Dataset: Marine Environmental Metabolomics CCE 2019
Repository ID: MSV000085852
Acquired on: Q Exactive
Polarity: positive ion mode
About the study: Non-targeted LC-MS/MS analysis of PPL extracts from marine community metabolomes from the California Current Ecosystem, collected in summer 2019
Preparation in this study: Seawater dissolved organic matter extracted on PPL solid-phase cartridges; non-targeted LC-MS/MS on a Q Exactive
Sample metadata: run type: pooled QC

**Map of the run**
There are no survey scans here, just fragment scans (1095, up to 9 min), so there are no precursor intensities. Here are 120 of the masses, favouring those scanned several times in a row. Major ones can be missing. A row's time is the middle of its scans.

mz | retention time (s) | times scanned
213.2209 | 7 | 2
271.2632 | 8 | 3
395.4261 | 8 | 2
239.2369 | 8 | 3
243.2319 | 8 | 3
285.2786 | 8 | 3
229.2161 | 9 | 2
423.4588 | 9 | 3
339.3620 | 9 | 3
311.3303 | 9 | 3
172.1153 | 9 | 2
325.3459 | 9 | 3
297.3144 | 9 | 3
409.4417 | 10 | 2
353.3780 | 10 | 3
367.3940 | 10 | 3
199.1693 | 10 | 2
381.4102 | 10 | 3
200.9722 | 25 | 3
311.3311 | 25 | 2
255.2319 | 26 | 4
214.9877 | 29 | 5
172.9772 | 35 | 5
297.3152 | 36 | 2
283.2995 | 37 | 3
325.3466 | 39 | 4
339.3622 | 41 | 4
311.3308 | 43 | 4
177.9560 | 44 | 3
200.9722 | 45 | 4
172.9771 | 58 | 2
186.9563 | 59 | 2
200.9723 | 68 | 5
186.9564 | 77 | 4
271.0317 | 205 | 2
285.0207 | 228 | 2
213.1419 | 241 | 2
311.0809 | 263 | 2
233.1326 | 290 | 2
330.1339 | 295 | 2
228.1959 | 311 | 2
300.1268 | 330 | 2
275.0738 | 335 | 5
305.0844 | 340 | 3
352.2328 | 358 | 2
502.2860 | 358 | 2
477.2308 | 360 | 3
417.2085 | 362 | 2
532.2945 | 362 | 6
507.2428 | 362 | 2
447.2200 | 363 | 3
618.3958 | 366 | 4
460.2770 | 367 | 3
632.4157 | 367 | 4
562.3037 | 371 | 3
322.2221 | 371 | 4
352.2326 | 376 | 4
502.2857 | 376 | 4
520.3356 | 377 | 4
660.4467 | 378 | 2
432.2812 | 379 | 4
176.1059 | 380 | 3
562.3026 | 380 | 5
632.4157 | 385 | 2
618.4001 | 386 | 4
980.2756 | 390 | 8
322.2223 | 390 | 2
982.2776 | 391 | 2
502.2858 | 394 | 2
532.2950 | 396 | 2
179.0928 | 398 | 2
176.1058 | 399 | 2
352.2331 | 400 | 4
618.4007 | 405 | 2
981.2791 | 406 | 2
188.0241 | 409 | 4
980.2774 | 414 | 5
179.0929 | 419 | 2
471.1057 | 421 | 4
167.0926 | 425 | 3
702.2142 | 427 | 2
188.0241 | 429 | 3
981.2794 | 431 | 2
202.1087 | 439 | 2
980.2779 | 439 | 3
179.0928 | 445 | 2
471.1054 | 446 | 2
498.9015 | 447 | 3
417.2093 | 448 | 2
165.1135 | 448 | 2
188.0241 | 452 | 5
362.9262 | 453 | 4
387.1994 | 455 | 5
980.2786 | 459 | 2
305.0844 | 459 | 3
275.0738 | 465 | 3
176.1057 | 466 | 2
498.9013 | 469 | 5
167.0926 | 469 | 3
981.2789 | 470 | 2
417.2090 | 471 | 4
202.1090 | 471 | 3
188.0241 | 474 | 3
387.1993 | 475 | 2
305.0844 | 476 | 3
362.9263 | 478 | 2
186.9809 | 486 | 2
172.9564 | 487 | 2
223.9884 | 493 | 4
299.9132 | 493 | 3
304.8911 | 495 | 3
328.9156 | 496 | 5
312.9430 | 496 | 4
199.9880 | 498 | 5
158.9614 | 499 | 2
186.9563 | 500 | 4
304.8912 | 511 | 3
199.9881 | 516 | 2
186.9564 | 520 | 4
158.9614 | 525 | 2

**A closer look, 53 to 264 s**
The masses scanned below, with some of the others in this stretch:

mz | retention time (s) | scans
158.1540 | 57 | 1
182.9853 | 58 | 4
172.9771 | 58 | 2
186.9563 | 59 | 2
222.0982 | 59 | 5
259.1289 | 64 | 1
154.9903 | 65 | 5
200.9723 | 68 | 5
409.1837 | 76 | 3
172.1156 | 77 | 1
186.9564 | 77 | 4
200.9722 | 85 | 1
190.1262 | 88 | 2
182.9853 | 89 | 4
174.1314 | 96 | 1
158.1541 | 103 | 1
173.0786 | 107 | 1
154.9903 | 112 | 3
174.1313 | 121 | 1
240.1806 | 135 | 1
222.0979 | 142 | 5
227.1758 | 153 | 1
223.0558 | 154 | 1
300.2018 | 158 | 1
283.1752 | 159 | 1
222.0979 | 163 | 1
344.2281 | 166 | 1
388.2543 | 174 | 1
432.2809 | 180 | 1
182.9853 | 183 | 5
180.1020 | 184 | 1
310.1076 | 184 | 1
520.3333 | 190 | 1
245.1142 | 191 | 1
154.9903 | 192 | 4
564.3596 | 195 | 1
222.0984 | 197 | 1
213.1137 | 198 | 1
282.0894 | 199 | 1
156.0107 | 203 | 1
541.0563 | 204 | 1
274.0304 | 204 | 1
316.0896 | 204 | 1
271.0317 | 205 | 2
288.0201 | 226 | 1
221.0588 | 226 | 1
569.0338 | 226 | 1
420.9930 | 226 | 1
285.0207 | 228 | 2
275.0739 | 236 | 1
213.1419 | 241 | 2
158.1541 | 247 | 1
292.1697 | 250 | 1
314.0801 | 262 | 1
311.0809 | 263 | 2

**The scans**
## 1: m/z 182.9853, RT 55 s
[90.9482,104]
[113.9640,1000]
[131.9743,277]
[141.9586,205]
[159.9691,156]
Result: Likely inorganic or metal-containing ion.

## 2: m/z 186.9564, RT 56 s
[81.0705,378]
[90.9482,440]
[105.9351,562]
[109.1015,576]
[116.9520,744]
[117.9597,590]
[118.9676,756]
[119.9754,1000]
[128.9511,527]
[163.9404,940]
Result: Likely inorganic or metal-containing ion.

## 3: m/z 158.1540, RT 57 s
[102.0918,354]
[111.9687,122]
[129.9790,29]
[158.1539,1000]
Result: Likely formula C9H19NO ([M+H]+, ion C9H20NO+).
Peak formulas, by exact mass:
- m/z 158.1539 C9H20NO+ precursor
- m/z 102.0918 C5H12NO+

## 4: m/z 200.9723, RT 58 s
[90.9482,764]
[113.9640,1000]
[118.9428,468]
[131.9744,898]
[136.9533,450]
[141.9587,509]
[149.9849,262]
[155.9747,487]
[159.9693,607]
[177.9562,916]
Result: Likely inorganic or metal-containing ion.

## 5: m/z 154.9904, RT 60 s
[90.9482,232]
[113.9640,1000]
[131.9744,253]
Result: Reads as iron adduct ion (FeC4H7N2O+).

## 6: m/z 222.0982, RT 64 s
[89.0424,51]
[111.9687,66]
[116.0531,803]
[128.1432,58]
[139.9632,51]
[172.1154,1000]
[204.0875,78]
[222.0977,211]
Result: [M+H]+ of C9H19NOS2; best candidate, uncertain: hydroxy N,N-dibutylcarbamodithioate, CCCCN(CCCC)C(=S)SO.
Possible structures for C9H19NOS2 [M+H]+ (probability):
- hydroxy N,N-dibutylcarbamodithioate, CCCCN(CCCC)C(=S)SO (54%)
- none of these (46%)
Peak formulas, by exact mass:
- m/z 222.0977 C9H20NOS2+ precursor
- m/z 204.0875 C9H18NS2+
- m/z 172.1154 C9H18NS+
- m/z 128.1432 C8H18N+
- m/z 116.0531 C5H10NS+
- m/z 89.0424 C4H9S+

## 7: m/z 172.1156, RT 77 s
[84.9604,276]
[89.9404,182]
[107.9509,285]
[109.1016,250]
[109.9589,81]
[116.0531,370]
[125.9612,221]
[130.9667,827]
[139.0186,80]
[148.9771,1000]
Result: Ion formula probably C9H18NS+. This ion alone may not settle the call. Some main peaks are unassigned, so the spectrum may be mixed.

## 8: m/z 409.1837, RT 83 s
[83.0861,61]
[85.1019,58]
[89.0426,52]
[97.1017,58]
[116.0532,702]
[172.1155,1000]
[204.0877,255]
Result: Low-mass fragments fit 97.1017 C7H13+, 85.1019 C6H13+, 83.0861 C6H11+. No formula scored well. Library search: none.

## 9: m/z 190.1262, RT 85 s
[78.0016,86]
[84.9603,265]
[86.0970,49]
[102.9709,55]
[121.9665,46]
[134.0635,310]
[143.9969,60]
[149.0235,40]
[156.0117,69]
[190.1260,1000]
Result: Ion formula probably C9H20NOS+.

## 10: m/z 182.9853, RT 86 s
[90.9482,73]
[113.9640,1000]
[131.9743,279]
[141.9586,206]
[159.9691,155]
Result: Likely inorganic or metal-containing ion.

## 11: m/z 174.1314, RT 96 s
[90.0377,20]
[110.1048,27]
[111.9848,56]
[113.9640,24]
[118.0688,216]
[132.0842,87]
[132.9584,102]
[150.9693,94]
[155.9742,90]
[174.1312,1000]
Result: Ion formula probably C9H20NS+. This spectrum alone may not be enough to confirm it.

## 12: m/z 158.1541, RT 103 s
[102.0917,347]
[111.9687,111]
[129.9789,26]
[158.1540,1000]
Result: Likely formula C9H19NO ([M+H]+, ion C9H20NO+).
Peak formulas, by exact mass:
- m/z 158.1540 C9H20NO+ precursor
- m/z 102.0917 C5H12NO+

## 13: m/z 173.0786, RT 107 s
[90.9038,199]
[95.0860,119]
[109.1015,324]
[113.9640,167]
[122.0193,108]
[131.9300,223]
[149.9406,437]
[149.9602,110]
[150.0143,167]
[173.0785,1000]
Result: Ion formula probably C6H14NaO4+. This spectrum alone may not be enough to confirm it. Some main peaks are unassigned, so the spectrum may be mixed.

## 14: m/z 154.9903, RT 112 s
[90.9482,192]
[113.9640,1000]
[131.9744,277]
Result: Likely inorganic or metal-containing ion.

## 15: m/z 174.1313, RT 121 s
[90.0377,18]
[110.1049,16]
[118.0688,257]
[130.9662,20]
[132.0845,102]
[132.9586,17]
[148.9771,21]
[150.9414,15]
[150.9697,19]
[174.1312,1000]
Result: Ion formula probably C9H20NS+. This spectrum alone may not be enough to confirm it.
Peak formulas, by exact mass:
- m/z 174.1312 C9H20NS+ precursor
- m/z 132.0845 C6H14NS+
- m/z 118.0688 C5H12NS+
- m/z 90.0377 C3H8NS+

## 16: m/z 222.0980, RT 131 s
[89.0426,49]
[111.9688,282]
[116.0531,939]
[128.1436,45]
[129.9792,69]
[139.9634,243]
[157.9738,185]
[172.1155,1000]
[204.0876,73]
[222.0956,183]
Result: [M+H]+ of C9H19NOS2; best candidate, uncertain: hydroxy N,N-dibutylcarbamodithioate, CCCCN(CCCC)C(=S)SO.
Possible structures for C9H19NOS2 [M+H]+ (probability):
- hydroxy N,N-dibutylcarbamodithioate, CCCCN(CCCC)C(=S)SO (53%)
- none of these (47%)
Peak formulas, by exact mass:
- m/z 204.0876 C9H18NS2+
- m/z 172.1155 C9H18NS+
- m/z 128.1436 C8H18N+
- m/z 116.0531 C5H10NS+
- m/z 89.0426 C4H9S+

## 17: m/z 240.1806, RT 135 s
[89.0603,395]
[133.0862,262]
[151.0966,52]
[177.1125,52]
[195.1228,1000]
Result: [M+NH4]+ of C10H22O5, probably 3,6,9,12-Tetraoxatetradecan-1-ol, CCOCCOCCOCCOCCO. Class: Organooxygen compounds.
Possible structures for C10H22O5 [M+NH4]+ (probability):
- 3,6,9,12-Tetraoxatetradecan-1-ol, CCOCCOCCOCCOCCO (73%)
- none of these (27%)
Peak formulas, by exact mass:
- m/z 195.1228 C8H19O5+
- m/z 177.1125 C8H17O4+
- m/z 151.0966 C6H15O4+
- m/z 89.0603 C4H9O2+

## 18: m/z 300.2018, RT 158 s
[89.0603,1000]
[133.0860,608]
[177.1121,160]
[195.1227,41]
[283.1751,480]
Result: [M+NH4]+ of C12H26O7, probably Hexaethylene glycol, OCCOCCOCCOCCOCCOCCO. Class: Organooxygen compounds.
Possible structures for C12H26O7 [M+NH4]+ (probability):
- Hexaethylene glycol, OCCOCCOCCOCCOCCOCCO (71%)
- none of these (29%)
Peak formulas, by exact mass:
- m/z 283.1751 C12H27O7+
- m/z 195.1227 C8H19O5+
- m/z 133.0860 C6H13O3+
- m/z 89.0603 C4H9O2+

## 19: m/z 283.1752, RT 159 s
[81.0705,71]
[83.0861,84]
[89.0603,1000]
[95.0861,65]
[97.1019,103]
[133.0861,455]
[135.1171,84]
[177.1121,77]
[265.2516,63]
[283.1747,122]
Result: Comes out with scan 18, and the two masses fit one molecule, C12H26O7, as [M+NH4]+ there and [M+H]+ here. That would make the ion C12H27O7+.
Peak formulas, by exact mass:
- m/z 283.1747 C12H27O7+ precursor
- m/z 177.1121 C8H17O4+
- m/z 135.1171 C10H15+
- m/z 133.0861 C6H13O3+
- m/z 97.1019 C7H13+
- m/z 95.0861 C7H11+
- m/z 89.0603 C4H9O2+
- m/z 83.0861 C6H11+
- m/z 81.0705 C6H9+

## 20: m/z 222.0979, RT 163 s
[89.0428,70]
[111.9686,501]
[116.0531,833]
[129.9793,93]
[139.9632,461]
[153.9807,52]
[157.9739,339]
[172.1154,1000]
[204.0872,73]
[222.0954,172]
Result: [M+H]+ of C9H19NOS2; best candidate, uncertain: hydroxy N,N-dibutylcarbamodithioate, CCCCN(CCCC)C(=S)SO.
Possible structures for C9H19NOS2 [M+H]+ (probability):
- hydroxy N,N-dibutylcarbamodithioate, CCCCN(CCCC)C(=S)SO (57%)
- none of these (43%)
Peak formulas, by exact mass:
- m/z 204.0872 C9H18NS2+
- m/z 172.1154 C9H18NS+
- m/z 116.0531 C5H10NS+
- m/z 89.0428 C4H9S+

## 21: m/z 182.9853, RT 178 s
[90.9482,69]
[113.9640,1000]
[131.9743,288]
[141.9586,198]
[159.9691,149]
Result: Likely inorganic or metal-containing ion.

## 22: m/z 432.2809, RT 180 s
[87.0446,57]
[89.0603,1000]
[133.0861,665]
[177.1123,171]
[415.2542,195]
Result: [M+NH4]+ of C18H38O10: Nonaethylene glycol, OCCOCCOCCOCCOCCOCCOCCOCCOCCO, or an isomer much like it. Class: Organooxygen compounds.
Possible structures for C18H38O10 [M+NH4]+ (probability):
- Nonaethylene glycol, OCCOCCOCCOCCOCCOCCOCCOCCOCCO (44%)
- none of these (56%)
Peak formulas, by exact mass:
- m/z 415.2542 C18H39O10+
- m/z 177.1123 C8H17O4+
- m/z 133.0861 C6H13O3+
- m/z 89.0603 C4H9O2+
- m/z 87.0446 C4H7O2+

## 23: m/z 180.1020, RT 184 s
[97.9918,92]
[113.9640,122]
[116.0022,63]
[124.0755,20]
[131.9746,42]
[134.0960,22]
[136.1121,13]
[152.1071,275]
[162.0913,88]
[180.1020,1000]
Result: Likely formula C10H13NO2 ([M+H]+, ion C10H14NO2+).
Peak formulas, by exact mass:
- m/z 180.1020 C10H14NO2+ precursor
- m/z 162.0913 C10H12NO+
- m/z 152.1071 C9H14NO+
- m/z 136.1121 C9H14N+
- m/z 134.0960 C9H12N+
- m/z 124.0755 C7H10NO+

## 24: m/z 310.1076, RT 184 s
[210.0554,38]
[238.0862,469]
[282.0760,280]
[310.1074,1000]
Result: Ion formula probably C18H16NO4+.
Peak formulas, by exact mass:
- m/z 310.1074 C18H16NO4+ precursor
- m/z 282.0760 C16H12NO4+
- m/z 238.0862 C15H12NO2+
- m/z 210.0554 C13H8NO2+

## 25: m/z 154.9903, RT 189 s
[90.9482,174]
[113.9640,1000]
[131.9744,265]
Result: Likely inorganic or metal-containing ion.

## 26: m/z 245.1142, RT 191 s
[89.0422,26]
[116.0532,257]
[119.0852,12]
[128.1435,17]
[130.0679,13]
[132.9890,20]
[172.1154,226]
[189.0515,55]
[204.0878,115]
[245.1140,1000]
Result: Ion formula probably C11H21N2S2+.
Peak formulas, by exact mass:
- m/z 245.1140 C11H21N2S2+ precursor
- m/z 204.0878 C9H18NS2+
- m/z 189.0515 C7H13N2S2+
- m/z 172.1154 C9H18NS+
- m/z 132.9890 C3H5N2S2+
- m/z 130.0679 C6H12NS+
- m/z 128.1435 C8H18N+
- m/z 119.0852 C9H11+
- m/z 116.0532 C5H10NS+
- m/z 89.0422 C4H9S+

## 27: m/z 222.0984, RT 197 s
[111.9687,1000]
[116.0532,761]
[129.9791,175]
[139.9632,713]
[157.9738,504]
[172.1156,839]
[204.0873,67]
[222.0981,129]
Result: The ion is C9H20NOS2+. Some main peaks are unassigned, so the spectrum may be mixed.

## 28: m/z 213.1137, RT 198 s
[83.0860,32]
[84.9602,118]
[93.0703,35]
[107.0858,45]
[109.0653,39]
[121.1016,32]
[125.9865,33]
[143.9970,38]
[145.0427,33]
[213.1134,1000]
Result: Low-mass fragments fit 121.1016 C9H13+, 109.0653 C7H9O+, 107.0858 C8H11+, 93.0703 C7H9+, 83.0860 C6H11+. No formula scored well. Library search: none.

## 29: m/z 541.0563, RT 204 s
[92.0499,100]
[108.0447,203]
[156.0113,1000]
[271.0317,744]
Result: The ion at 271.0317 would be the monomer if this is a proton-bound dimer. Low-mass fragments fit 108.0447 C6H6NO+, 92.0499 C6H6N+. No formula scored well. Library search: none.

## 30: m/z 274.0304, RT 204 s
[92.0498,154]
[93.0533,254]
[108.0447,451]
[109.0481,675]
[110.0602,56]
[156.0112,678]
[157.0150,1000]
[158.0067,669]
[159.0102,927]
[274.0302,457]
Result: No formula scored well. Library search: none.

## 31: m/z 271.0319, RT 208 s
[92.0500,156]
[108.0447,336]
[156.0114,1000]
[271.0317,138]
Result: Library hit: sulfamethizole; C9H10N4O2S2; [M+H]+; Cc1nnc(NS(=O)(=O)c2ccc(N)cc2)s1. No standard was run, so an isomer is possible. Belongs to Benzene and substituted derivatives.
Peak formulas, by exact mass:
- m/z 271.0317 C9H11N4O2S2+ precursor
- m/z 156.0114 C6H6NO2S+
- m/z 108.0447 C6H6NO+
- m/z 92.0500 C6H6N+

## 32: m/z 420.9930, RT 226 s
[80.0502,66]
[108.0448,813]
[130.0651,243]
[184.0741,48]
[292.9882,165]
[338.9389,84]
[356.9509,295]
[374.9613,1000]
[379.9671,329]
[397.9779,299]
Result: Low-mass fragments fit 130.0651 C9H8N+, 108.0448 C6H6NO+. Possible markers: 130.0651 (indole methylene). No formula scored well. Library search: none.

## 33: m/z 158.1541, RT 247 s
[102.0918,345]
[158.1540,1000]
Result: Likely formula C9H19NO ([M+H]+, ion C9H20NO+).
Peak formulas, by exact mass:
- m/z 158.1540 C9H20NO+ precursor
- m/z 102.0918 C5H12NO+

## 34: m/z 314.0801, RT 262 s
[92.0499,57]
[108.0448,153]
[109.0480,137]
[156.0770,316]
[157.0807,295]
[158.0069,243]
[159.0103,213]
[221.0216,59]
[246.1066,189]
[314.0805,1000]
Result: Low-mass fragments fit 156.0770 C6H10N3O2+, 108.0448 C6H6NO+, 92.0499 C6H6N+. No formula scored well. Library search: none.

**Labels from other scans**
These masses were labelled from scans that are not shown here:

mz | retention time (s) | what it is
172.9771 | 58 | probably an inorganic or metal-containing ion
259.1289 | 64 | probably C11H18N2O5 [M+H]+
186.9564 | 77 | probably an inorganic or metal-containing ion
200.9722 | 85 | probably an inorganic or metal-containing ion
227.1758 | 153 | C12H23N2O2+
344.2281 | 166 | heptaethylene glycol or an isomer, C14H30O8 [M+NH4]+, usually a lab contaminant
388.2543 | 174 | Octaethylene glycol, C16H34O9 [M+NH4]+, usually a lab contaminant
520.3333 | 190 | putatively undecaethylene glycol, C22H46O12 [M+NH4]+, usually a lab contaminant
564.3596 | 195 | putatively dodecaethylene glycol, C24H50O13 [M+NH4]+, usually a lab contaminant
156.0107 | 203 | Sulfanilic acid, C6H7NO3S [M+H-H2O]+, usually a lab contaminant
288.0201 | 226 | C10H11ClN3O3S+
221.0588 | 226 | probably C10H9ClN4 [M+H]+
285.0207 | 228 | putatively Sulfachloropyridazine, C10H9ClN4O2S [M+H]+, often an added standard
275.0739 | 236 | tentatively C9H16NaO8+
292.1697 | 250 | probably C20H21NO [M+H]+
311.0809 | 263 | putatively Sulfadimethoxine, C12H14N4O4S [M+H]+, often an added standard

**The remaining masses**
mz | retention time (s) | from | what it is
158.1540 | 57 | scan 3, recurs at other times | probably C9H19NO [M+H]+ (perhaps background, or a peak's tail)
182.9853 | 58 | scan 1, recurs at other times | probably an inorganic or metal-containing ion (perhaps background, or a peak's tail)
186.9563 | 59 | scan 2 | probably an inorganic or metal-containing ion
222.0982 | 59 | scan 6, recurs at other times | tentatively hydroxy N,N-dibutylcarbamodithioate, C9H19NOS2 [M+H]+, usually a lab contaminant (perhaps background, or a peak's tail)
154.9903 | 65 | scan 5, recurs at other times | probably an iron adduct ion (perhaps background, or a peak's tail)
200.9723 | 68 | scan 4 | probably an inorganic or metal-containing ion
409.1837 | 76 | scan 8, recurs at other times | unknown (perhaps background, or a peak's tail)
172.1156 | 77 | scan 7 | tentatively C9H18NS+ (the spectrum may be mixed)
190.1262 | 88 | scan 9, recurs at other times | tentatively C9H20NOS+ (perhaps background, or a peak's tail)
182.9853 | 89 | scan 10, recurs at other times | probably an inorganic or metal-containing ion (perhaps background, or a peak's tail)
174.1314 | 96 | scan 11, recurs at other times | tentatively C9H20NS+ (perhaps background, or a peak's tail)
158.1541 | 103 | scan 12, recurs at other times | probably C9H19NO [M+H]+ (perhaps background, or a peak's tail)
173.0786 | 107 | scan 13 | tentatively C6H14NaO4+ (the spectrum may be mixed)
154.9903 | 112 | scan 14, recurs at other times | probably an inorganic or metal-containing ion (perhaps background, or a peak's tail)
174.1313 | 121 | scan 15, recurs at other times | tentatively C9H20NS+ (perhaps background, or a peak's tail)
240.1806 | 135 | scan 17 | likely 3,6,9,12-Tetraoxatetradecan-1-ol, C10H22O5 [M+NH4]+, usually a lab contaminant
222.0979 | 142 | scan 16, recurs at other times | tentatively hydroxy N,N-dibutylcarbamodithioate, C9H19NOS2 [M+H]+, usually a lab contaminant (perhaps background, or a peak's tail)
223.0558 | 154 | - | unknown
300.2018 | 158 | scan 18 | likely Hexaethylene glycol, C12H26O7 [M+NH4]+, usually a lab contaminant
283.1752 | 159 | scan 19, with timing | probably [M+H]+ of the molecule that gives 300.2018 (likely Hexaethylene glycol), usually a lab contaminant
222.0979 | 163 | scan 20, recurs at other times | tentatively hydroxy N,N-dibutylcarbamodithioate, C9H19NOS2 [M+H]+, usually a lab contaminant (perhaps background, or a peak's tail)
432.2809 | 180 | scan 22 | Nonaethylene glycol or an isomer, C18H38O10 [M+NH4]+, usually a lab contaminant
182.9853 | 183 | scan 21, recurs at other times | probably an inorganic or metal-containing ion (perhaps background, or a peak's tail)
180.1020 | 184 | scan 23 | probably C10H13NO2 [M+H]+
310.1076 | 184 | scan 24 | tentatively C18H16NO4+
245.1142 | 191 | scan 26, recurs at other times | tentatively C11H21N2S2+ (perhaps background, or a peak's tail)
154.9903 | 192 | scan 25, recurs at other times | probably an inorganic or metal-containing ion (perhaps background, or a peak's tail)
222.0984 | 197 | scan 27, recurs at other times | probably C9H20NOS2+ (the spectrum may be mixed) (perhaps background, or a peak's tail)
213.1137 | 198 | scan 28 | unknown
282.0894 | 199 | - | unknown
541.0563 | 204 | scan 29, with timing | probably [2M+H]+ of the molecule that gives 271.0317 (putatively sulfamethizole), often an added standard
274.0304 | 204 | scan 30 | unknown
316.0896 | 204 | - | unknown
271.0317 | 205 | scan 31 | putatively sulfamethizole, C9H10N4O2S2 [M+H]+, often an added standard
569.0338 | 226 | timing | probably [2M+H]+ of the molecule that gives 285.0207 (putatively Sulfachloropyridazine), often an added standard
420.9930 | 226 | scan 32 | unknown
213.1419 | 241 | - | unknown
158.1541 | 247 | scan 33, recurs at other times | probably C9H19NO [M+H]+ (perhaps background, or a peak's tail)
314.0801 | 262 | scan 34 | unknown

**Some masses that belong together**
- At 158 s, 2 masses probably come from one molecule, likely Hexaethylene glycol (C12H26O7), usually a lab contaminant: 300.2018 [M+NH4]+ and 283.1752 [M+H]+.
- At 205 s, 2 masses probably come from one molecule, putatively sulfamethizole (C9H10N4O2S2), often an added standard: 271.0317 [M+H]+ and 541.0563 [2M+H]+.
- At 228 s, 2 masses probably come from one molecule, putatively Sulfachloropyridazine (C10H9ClN4O2S), often an added standard: 285.0207 [M+H]+ and 569.0338 [2M+H]+.